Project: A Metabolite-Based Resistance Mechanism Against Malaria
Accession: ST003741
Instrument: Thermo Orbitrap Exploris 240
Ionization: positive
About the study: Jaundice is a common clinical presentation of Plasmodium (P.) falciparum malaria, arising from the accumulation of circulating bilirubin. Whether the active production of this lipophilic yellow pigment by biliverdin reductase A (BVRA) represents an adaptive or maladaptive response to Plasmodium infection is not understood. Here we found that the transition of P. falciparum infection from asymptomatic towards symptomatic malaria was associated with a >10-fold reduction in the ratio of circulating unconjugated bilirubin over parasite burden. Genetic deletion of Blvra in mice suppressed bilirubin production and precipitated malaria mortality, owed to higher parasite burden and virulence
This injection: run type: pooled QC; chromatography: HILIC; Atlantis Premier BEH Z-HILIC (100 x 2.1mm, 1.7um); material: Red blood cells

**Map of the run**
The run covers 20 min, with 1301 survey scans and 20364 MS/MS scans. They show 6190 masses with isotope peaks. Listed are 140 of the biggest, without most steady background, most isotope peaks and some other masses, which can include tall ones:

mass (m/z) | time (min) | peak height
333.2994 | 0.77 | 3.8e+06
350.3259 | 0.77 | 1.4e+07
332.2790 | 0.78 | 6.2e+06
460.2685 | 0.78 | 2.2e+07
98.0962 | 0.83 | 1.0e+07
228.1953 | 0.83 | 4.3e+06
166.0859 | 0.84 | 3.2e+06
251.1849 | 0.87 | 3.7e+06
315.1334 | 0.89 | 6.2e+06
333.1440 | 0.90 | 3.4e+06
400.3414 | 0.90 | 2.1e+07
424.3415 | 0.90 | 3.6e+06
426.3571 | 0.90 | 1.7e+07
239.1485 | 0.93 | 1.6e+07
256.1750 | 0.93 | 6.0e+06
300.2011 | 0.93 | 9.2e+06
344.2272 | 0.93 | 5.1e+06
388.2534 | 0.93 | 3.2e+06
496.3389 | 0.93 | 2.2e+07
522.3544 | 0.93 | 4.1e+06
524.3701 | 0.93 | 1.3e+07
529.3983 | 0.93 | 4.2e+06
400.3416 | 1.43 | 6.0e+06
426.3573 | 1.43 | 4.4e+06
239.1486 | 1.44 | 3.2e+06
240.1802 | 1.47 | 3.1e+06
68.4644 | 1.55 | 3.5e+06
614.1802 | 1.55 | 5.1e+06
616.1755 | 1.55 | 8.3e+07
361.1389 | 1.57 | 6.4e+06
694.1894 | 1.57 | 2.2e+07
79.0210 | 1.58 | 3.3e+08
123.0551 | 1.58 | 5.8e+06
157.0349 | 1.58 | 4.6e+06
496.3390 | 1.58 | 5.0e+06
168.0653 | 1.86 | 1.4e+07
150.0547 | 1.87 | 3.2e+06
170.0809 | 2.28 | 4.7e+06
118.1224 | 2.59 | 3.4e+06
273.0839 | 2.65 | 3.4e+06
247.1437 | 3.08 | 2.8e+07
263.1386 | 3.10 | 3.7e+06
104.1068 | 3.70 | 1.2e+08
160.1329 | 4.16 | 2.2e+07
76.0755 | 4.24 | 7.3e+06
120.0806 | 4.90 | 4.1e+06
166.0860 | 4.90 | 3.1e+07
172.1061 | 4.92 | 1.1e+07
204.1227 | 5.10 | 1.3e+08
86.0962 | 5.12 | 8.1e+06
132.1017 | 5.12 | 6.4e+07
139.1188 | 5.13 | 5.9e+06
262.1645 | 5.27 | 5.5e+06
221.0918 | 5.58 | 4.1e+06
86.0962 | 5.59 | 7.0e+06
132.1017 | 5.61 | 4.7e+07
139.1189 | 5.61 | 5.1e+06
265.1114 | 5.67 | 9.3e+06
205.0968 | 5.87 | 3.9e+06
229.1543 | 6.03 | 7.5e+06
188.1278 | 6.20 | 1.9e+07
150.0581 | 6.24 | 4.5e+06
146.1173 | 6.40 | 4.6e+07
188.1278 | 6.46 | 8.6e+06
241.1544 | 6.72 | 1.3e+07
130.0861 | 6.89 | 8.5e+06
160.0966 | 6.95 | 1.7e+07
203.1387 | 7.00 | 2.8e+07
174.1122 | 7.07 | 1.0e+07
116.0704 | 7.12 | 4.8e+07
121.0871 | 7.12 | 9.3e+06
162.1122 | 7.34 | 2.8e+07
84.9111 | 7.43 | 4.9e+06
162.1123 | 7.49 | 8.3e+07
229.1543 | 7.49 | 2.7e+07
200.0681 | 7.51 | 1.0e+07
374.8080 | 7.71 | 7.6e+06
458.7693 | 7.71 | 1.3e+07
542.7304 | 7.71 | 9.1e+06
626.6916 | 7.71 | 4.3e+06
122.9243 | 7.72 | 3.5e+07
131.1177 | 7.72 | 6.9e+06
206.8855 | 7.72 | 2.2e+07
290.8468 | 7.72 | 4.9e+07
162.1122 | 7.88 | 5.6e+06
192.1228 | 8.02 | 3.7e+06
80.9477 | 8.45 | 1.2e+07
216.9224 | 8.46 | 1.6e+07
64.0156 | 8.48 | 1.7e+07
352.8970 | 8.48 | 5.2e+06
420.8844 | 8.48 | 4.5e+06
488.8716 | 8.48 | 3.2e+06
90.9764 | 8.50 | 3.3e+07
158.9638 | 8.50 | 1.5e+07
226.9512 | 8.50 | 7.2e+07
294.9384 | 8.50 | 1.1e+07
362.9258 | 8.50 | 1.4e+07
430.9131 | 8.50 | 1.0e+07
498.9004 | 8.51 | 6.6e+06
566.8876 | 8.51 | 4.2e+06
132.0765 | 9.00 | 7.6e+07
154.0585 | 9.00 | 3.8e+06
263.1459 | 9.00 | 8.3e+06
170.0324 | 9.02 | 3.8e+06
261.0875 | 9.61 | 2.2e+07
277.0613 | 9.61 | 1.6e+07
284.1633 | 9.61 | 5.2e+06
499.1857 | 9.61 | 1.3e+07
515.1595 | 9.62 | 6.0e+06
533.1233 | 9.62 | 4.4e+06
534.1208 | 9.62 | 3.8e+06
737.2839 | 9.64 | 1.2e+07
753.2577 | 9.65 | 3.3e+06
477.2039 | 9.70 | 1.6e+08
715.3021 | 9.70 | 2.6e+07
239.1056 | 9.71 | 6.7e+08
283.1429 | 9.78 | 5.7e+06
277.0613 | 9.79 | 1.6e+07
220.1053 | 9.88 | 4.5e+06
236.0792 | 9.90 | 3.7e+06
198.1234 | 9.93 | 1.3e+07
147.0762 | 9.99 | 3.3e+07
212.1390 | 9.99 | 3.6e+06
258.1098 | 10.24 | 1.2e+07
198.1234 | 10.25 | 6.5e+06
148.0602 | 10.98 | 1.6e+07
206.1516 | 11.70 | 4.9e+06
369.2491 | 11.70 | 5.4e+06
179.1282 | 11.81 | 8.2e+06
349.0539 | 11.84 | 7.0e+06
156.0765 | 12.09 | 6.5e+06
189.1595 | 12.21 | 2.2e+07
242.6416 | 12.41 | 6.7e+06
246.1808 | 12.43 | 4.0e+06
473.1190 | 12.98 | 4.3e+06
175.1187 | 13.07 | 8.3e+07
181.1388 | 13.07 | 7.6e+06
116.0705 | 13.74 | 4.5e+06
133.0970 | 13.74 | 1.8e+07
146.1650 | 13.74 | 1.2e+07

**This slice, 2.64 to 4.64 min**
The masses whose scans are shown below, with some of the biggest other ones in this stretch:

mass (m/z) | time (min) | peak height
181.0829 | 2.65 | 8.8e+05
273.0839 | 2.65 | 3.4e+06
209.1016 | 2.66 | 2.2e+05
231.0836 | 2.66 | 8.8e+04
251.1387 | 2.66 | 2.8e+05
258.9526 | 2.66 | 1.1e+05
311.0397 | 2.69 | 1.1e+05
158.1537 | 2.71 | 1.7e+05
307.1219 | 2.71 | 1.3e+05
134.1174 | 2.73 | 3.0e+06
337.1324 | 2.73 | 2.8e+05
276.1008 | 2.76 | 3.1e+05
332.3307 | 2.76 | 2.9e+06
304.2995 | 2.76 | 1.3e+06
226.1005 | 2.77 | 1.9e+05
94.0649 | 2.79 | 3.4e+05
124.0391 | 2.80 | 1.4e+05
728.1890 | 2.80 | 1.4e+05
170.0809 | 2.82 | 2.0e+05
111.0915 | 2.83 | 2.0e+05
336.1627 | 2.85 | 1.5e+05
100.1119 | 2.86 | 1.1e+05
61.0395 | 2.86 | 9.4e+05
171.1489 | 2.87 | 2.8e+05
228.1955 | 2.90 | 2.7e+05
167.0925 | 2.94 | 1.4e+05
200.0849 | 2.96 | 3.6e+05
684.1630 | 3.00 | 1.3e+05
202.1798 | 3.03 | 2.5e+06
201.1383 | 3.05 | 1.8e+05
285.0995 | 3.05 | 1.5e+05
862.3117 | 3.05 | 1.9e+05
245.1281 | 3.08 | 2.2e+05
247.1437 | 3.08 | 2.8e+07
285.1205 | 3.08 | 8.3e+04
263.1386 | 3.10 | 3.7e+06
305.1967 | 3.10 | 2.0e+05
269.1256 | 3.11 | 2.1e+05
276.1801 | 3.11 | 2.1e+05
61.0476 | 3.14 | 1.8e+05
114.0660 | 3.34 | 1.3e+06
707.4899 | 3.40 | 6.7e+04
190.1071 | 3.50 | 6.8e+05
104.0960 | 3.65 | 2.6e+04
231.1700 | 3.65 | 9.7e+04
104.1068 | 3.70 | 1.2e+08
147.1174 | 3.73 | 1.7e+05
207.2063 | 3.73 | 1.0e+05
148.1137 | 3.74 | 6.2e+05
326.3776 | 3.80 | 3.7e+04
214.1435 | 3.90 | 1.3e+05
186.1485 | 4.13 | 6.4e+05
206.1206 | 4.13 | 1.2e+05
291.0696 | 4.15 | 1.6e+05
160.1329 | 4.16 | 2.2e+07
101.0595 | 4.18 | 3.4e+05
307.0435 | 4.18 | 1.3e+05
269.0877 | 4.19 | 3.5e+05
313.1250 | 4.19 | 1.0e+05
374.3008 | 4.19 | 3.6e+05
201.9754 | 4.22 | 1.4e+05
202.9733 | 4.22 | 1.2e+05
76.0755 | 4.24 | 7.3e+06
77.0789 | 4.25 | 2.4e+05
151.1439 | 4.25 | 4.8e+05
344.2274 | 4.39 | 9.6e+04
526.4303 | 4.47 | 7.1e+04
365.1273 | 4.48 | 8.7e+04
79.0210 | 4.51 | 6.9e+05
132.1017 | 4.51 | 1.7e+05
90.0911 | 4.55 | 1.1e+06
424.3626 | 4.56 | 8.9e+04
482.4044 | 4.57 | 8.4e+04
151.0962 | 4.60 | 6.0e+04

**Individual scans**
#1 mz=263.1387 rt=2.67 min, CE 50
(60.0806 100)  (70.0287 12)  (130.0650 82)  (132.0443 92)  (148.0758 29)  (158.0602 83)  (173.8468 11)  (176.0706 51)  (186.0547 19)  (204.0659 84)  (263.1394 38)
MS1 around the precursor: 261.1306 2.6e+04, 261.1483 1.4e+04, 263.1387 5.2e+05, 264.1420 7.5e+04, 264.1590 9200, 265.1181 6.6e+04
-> The ion is C14H19N2O3+. Confidence 1.00.

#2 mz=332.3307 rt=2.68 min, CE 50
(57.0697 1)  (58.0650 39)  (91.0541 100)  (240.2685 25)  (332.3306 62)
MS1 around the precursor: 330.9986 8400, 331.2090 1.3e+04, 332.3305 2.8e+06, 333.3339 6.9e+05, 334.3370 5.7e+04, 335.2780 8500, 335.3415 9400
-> Benzyl-dimethyl-tetradecylammonium, CCCCCCCCCCCCCC[N+](C)(C)Cc1ccccc1 or a close isomer (C23H42N, [M]+). Confidence 0.97. Likely class: Benzene and substituted derivatives.

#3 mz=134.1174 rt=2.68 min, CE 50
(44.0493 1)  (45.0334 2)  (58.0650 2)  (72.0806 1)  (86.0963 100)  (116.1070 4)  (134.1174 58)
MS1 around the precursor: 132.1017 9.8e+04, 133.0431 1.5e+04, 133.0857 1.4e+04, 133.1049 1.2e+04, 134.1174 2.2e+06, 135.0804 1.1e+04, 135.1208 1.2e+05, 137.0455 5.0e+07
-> The ion is C6H16NO2+. Confidence 1.00.

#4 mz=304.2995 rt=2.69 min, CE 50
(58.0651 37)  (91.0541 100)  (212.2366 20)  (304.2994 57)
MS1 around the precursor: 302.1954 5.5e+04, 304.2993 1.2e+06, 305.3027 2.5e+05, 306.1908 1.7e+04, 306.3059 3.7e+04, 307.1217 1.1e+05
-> Benzododecinium, CCCCCCCCCCCC[N+](C)(C)Cc1ccccc1 or a close isomer (C21H38N, [M]+). Confidence 0.97.

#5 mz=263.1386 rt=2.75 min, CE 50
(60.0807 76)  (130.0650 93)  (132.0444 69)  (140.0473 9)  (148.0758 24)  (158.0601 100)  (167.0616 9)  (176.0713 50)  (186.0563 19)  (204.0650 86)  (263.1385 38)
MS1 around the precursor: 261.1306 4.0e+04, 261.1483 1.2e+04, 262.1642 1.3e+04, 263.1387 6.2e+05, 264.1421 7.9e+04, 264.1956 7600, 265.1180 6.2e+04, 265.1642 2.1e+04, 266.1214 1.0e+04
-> The ion is C14H19N2O3+. Confidence 1.00.

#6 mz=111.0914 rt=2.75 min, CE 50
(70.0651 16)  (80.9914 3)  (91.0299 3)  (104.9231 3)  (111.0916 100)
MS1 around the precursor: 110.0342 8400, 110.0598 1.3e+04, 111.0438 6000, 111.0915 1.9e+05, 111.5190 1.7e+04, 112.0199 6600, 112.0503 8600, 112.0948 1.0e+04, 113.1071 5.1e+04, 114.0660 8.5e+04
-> The ion is C6H11N2+. Confidence 0.98.

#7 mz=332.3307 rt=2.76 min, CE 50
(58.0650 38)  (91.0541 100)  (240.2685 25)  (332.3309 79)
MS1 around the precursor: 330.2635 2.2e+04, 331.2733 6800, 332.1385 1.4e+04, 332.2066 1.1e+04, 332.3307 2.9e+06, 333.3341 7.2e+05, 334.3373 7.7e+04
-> Benzyl-dimethyl-tetradecylammonium, CCCCCCCCCCCCCC[N+](C)(C)Cc1ccccc1 or a close isomer (C23H42N, [M]+). Confidence 0.97.

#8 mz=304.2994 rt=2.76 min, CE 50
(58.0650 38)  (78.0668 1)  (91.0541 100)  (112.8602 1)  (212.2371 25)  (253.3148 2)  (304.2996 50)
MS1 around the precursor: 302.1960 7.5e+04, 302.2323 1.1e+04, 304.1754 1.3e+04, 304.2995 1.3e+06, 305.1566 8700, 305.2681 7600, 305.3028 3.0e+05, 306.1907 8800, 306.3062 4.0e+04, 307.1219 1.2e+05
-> The ion is C21H38N+. Confidence 1.00.

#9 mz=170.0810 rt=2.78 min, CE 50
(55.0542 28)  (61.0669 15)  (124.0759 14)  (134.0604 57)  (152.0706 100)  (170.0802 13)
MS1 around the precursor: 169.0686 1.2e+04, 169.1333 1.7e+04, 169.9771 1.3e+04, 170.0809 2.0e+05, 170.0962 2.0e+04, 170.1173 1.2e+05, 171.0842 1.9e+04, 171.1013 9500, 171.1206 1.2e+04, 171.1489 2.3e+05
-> Likely formula C8H11NO3 ([M+H]+, ion C8H12NO3+). Confidence 0.83.
Ranked candidates for C8H11NO3 [M+H]+:
  pyridoxine, Cc1ncc(CO)c(CO)c1O (37%)
  none of these (63%)

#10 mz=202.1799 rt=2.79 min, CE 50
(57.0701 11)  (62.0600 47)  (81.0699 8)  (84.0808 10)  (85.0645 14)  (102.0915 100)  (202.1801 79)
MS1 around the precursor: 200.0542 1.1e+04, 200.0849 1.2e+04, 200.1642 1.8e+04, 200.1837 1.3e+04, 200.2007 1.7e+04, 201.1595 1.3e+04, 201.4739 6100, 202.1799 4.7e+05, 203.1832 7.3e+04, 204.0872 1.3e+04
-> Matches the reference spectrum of 4-Hydroxy-1-(2-hydroxyethyl)-2,2,6,6-tetramethylpiperidine. Formula C11H23NO2, ion [M+H]+, structure CC1(C)CC(O)CC(C)(C)N1CCO.

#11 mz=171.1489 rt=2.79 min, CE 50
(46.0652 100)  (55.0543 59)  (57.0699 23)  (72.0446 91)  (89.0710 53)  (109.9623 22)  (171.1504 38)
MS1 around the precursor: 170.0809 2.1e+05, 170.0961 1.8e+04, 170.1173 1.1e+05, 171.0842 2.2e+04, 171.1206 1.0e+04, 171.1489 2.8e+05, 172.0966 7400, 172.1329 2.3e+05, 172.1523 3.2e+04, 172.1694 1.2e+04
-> 3-Cyclohexyl-1,1-dimethylurea, CN(C)C(=O)NC1CCCCC1; C9H18N2O, [M+H]+. No standard was run. Confidence 0.90.
Ranked candidates for C9H18N2O [M+H]+:
  3-Cyclohexyl-1,1-dimethylurea, CN(C)C(=O)NC1CCCCC1 (90%)
  none of these (10%)

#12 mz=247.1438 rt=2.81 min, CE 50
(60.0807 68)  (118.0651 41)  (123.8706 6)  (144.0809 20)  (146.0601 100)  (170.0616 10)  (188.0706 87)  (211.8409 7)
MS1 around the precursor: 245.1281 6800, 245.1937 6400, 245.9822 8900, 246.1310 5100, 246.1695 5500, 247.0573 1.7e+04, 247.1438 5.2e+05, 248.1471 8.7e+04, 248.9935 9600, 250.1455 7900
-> Level 2: Hypaphorine | C14H18N2O2 | [M+H]+ | C[N+](C)(C)C(Cc1c[nH]c2ccccc12)C(=O)[O-]

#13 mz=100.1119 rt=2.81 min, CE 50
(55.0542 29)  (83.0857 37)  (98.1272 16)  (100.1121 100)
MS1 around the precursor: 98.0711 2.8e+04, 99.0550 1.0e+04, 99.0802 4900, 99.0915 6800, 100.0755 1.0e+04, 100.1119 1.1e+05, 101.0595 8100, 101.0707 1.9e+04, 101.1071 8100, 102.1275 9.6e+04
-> The ion is C6H14N+. Confidence 1.00.

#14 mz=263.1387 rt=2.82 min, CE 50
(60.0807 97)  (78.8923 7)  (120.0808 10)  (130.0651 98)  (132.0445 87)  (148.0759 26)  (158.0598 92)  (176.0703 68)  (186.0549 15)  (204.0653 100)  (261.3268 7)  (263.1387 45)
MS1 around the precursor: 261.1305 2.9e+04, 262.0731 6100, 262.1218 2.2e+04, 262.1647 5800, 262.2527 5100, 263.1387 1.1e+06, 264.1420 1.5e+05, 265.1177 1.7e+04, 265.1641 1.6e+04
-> The ion is C14H19N2O3+. Confidence 1.00.

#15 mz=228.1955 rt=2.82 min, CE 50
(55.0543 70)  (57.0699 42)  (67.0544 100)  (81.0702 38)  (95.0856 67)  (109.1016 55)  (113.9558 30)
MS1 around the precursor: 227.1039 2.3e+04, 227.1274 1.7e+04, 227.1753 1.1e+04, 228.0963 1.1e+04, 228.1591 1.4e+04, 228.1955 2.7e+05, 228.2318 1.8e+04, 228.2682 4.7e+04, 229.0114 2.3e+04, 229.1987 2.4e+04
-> The ion is C13H26NO2+. Confidence 1.00.

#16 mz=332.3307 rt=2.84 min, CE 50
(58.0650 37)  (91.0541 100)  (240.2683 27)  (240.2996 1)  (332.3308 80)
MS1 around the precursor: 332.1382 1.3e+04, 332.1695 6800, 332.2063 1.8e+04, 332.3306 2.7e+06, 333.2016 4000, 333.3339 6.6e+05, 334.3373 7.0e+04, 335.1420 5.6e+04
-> Benzyl-dimethyl-tetradecylammonium, CCCCCCCCCCCCCC[N+](C)(C)Cc1ccccc1 or a close isomer (C23H42N, [M]+). Confidence 0.97.

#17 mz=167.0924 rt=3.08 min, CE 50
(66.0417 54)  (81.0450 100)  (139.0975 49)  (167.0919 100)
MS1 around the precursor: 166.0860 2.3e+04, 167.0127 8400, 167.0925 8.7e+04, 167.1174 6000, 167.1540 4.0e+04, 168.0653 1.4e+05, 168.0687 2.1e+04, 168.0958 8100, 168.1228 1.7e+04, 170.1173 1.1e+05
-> Losses from the precursor: CO to 139.0975. Likely formula C7H10N4O ([M+H]+, ion C7H11N4O+). Confidence 0.85.
Ranked candidates for C7H10N4O [M+H]+:
  4-amino-5-formamidomethyl-2-methylpyrimidine, Cc1ncc(CNC=O)c(N)n1 (23%)
  Cc1cnc(CNC=O)nc1N (in silico) (11%)
  Nc1c2c(nn1C=O)CNCC2 (5%)
  none of these (61%)

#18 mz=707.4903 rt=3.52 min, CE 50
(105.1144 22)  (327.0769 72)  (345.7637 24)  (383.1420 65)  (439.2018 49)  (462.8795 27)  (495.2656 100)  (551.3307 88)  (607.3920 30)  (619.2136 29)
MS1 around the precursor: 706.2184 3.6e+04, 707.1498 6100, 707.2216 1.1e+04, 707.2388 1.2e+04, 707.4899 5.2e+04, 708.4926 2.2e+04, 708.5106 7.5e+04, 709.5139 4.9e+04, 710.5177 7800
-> Candidate ion formulas, none certain: C43H68N2O4P+, score 0.13. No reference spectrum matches.

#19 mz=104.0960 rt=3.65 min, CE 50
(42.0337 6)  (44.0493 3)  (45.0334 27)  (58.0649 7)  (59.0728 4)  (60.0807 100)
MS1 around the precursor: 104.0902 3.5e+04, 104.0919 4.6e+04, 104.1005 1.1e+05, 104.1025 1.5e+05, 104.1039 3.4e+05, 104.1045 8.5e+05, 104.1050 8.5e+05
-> Formula: undetermined. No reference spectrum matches. The spectrum may be mixed.

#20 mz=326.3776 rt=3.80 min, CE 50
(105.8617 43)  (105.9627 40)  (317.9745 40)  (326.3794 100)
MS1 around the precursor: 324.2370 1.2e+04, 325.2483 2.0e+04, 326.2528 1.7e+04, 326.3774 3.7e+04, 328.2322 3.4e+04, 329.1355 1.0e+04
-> Ion formula probably C22H48N+. Some main peaks are unassigned, so the spectrum may be mixed.

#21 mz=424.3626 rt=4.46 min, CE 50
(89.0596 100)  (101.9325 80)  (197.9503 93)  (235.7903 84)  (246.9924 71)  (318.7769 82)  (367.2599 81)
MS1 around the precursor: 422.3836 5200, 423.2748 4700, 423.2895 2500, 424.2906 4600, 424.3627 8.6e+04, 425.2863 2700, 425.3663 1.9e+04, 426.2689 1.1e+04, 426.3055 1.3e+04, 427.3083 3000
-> Ion formula probably C22H50NO6+. This scan alone may not settle the call. Some main peaks are unassigned, so the spectrum may be mixed.

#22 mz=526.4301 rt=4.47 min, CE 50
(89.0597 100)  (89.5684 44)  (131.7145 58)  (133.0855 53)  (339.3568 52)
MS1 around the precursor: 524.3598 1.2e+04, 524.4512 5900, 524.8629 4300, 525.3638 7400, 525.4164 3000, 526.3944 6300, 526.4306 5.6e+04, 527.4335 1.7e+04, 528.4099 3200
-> Ion formula probably C27H60NO8+.

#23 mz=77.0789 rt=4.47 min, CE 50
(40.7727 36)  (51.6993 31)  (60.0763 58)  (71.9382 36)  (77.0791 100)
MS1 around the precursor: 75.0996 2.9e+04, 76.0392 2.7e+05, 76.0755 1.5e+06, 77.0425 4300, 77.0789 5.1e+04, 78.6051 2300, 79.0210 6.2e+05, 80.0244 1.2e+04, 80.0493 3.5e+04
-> The ion is C3H10NO+. What was isolated is the M+1 isotope of that ion.

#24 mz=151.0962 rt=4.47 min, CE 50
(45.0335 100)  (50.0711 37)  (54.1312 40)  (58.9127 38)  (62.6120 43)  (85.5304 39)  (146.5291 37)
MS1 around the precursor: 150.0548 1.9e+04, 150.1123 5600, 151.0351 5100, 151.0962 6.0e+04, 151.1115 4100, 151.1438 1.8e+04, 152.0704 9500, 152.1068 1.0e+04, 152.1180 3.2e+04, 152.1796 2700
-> Likely formula C6H14O4 ([M+H]+, ion C6H15O4+). Some main peaks are unassigned, so the spectrum may be mixed.

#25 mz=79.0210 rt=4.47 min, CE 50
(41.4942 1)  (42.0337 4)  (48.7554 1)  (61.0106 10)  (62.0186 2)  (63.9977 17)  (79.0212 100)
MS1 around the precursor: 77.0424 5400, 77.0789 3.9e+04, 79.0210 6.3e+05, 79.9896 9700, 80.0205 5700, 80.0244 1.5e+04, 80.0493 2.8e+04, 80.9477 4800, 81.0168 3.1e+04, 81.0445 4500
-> Losses from the precursor: H2O to 61.0106. [M+H]+ of C2H6OS, probably Dimethyl sulfoxide, C[S+](C)[O-]. Confidence 0.89.
Ranked candidates for C2H6OS [M+H]+:
  Dimethyl sulfoxide, C[S+](C)[O-] (89%)
  none of these (11%)

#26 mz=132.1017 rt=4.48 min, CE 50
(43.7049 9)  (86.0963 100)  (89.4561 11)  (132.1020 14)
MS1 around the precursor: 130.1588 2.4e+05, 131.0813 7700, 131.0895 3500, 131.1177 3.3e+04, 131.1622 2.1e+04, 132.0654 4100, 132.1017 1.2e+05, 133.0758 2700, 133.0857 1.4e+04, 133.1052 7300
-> Losses from the precursor: CH2O2 to 86.0963. Likely formula C6H13NO2 ([M+H]+, ion C6H14NO2+). This scan alone may not settle the call. Confidence 0.92.
Ranked candidates for C6H13NO2 [M+H]+:
  Isoleucine, CCC(C)C(N)C(=O)O (48%)
  Leucine, CC(C)CC(N)C(=O)O (8%)
  Norleucine, CCCCC(N)C(=O)O (3%)
  none of these (41%)

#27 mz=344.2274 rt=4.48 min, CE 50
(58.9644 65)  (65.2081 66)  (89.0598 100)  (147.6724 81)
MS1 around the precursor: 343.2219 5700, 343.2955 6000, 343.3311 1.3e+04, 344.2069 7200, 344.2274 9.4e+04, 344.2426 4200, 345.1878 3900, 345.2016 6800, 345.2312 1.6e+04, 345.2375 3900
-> Ion formula probably C14H34NO8+. This scan alone may not settle the call. Some main peaks are unassigned, so the spectrum may be mixed.

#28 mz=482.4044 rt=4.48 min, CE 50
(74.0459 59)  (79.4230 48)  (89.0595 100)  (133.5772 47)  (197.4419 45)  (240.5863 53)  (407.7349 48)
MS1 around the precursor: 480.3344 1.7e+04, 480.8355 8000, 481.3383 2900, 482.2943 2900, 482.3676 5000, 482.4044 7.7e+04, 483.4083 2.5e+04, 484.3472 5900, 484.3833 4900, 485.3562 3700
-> The ion is C25H56NO7+. This scan alone may not settle the call. Some main peaks are unassigned, so the spectrum may be mixed.

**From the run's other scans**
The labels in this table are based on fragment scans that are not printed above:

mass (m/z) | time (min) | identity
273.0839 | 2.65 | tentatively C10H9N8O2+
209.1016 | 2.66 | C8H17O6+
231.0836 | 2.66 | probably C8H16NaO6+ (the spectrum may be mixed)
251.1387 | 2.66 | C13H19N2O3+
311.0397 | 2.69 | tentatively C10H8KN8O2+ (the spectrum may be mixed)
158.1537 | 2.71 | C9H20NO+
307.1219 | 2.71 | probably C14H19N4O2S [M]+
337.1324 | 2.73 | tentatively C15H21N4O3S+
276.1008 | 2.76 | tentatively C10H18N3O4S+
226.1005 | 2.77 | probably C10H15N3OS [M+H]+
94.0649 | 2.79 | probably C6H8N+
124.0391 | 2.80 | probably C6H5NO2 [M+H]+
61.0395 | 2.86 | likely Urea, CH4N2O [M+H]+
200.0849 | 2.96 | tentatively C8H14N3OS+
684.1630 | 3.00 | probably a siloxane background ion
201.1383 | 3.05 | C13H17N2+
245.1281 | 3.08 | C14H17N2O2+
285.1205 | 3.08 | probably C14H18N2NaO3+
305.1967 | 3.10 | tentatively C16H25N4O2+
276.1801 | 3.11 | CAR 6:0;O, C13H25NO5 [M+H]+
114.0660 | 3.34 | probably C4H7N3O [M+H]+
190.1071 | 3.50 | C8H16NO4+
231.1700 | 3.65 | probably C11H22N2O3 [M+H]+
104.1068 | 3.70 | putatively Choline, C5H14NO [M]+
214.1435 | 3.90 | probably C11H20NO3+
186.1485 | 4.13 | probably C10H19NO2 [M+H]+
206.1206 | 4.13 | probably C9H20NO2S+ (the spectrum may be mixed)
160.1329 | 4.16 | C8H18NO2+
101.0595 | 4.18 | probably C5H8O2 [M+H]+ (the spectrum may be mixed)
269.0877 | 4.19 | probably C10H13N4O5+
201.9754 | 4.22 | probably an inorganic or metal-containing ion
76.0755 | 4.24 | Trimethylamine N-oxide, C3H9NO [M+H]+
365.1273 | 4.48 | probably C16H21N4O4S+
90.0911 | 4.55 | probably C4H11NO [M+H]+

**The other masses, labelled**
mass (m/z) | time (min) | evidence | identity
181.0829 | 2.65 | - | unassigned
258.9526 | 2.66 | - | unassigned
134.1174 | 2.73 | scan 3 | C6H16NO2+
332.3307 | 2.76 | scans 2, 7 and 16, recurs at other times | Benzyl-dimethyl-tetradecylammonium or an isomer, C23H42N [M]+, usually a lab contaminant (perhaps background, or a peak's tail)
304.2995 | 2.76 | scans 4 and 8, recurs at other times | Benzododecinium or an isomer, C21H38N [M]+, usually a lab contaminant (perhaps background, or a peak's tail)
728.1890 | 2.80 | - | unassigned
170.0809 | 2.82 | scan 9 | probably C8H11NO3 [M+H]+
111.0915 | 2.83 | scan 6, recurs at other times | C6H11N2+ (perhaps background, or a peak's tail)
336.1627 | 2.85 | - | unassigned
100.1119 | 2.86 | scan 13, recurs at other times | C6H14N+ (perhaps background, or a peak's tail)
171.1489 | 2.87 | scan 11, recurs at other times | 3-Cyclohexyl-1,1-dimethylurea, C9H18N2O [M+H]+ (perhaps background, or a peak's tail)
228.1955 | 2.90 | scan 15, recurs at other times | C13H26NO2+ (perhaps background, or a peak's tail)
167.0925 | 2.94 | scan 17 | probably C7H10N4O [M+H]+
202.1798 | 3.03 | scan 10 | putatively 4-Hydroxy-1-(2-hydroxyethyl)-2,2,6,6-tetramethylpiperidine, C11H23NO2 [M+H]+, usually a lab contaminant
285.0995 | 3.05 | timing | probably [M+K]+ of the molecule that gives 247.1437 (putatively Hypaphorine)
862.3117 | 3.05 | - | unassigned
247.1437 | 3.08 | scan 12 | putatively Hypaphorine, C14H18N2O2 [M+H]+
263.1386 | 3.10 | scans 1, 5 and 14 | C14H19N2O3+
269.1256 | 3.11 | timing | probably [M+Na]+ of the molecule that gives 247.1437 (putatively Hypaphorine)
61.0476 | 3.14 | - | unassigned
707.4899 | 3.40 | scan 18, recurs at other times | unassigned (perhaps background, or a peak's tail)
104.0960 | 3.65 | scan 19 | unassigned
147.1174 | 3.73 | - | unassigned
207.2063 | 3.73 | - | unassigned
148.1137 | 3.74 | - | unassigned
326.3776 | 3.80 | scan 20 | tentatively C22H48N+ (the spectrum may be mixed)
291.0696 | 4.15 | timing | probably [M+Na]+ of the molecule that gives 269.0877 (C10H12N4O5)
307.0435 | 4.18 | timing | probably [M+K]+ of the molecule that gives 269.0877 (C10H12N4O5)
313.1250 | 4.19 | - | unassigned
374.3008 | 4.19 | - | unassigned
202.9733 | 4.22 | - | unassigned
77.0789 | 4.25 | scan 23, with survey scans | probably an isotope peak of 76.0755
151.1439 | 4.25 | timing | probably [2M+H]+ of the molecule that gives 76.0755 (Trimethylamine N-oxide)
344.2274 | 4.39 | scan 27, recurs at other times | tentatively C14H34NO8+ (the spectrum may be mixed) (perhaps background, or a peak's tail)
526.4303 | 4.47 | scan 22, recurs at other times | tentatively C27H60NO8+ (perhaps background, or a peak's tail)
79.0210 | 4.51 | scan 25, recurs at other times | likely Dimethyl sulfoxide, C2H6OS [M+H]+, usually a lab contaminant (perhaps background, or a peak's tail)
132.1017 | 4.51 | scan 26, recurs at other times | probably C6H13NO2 [M+H]+ (perhaps background, or a peak's tail)
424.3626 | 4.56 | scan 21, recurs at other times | tentatively C22H50NO6+ (the spectrum may be mixed) (perhaps background, or a peak's tail)
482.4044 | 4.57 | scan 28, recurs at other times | probably C25H56NO7+ (the spectrum may be mixed) (perhaps background, or a peak's tail)
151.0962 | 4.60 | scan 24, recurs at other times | probably C6H14O4 [M+H]+ (the spectrum may be mixed) (perhaps background, or a peak's tail)

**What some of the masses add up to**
- At 3.08 min, 3 masses probably come from one molecule, putatively Hypaphorine (C14H18N2O2): 247.1437 [M+H]+, 269.1256 [M+Na]+ and 285.0995 [M+K]+.
- At 4.19 min, 3 masses probably come from one molecule, C10H12N4O5: 269.0877 [M+H]+, 291.0696 [M+Na]+ and 307.0435 [M+K]+.
- At 4.24 min, 2 masses probably come from one molecule, Trimethylamine N-oxide (C3H9NO): 76.0755 [M+H]+ and 151.1439 [2M+H]+.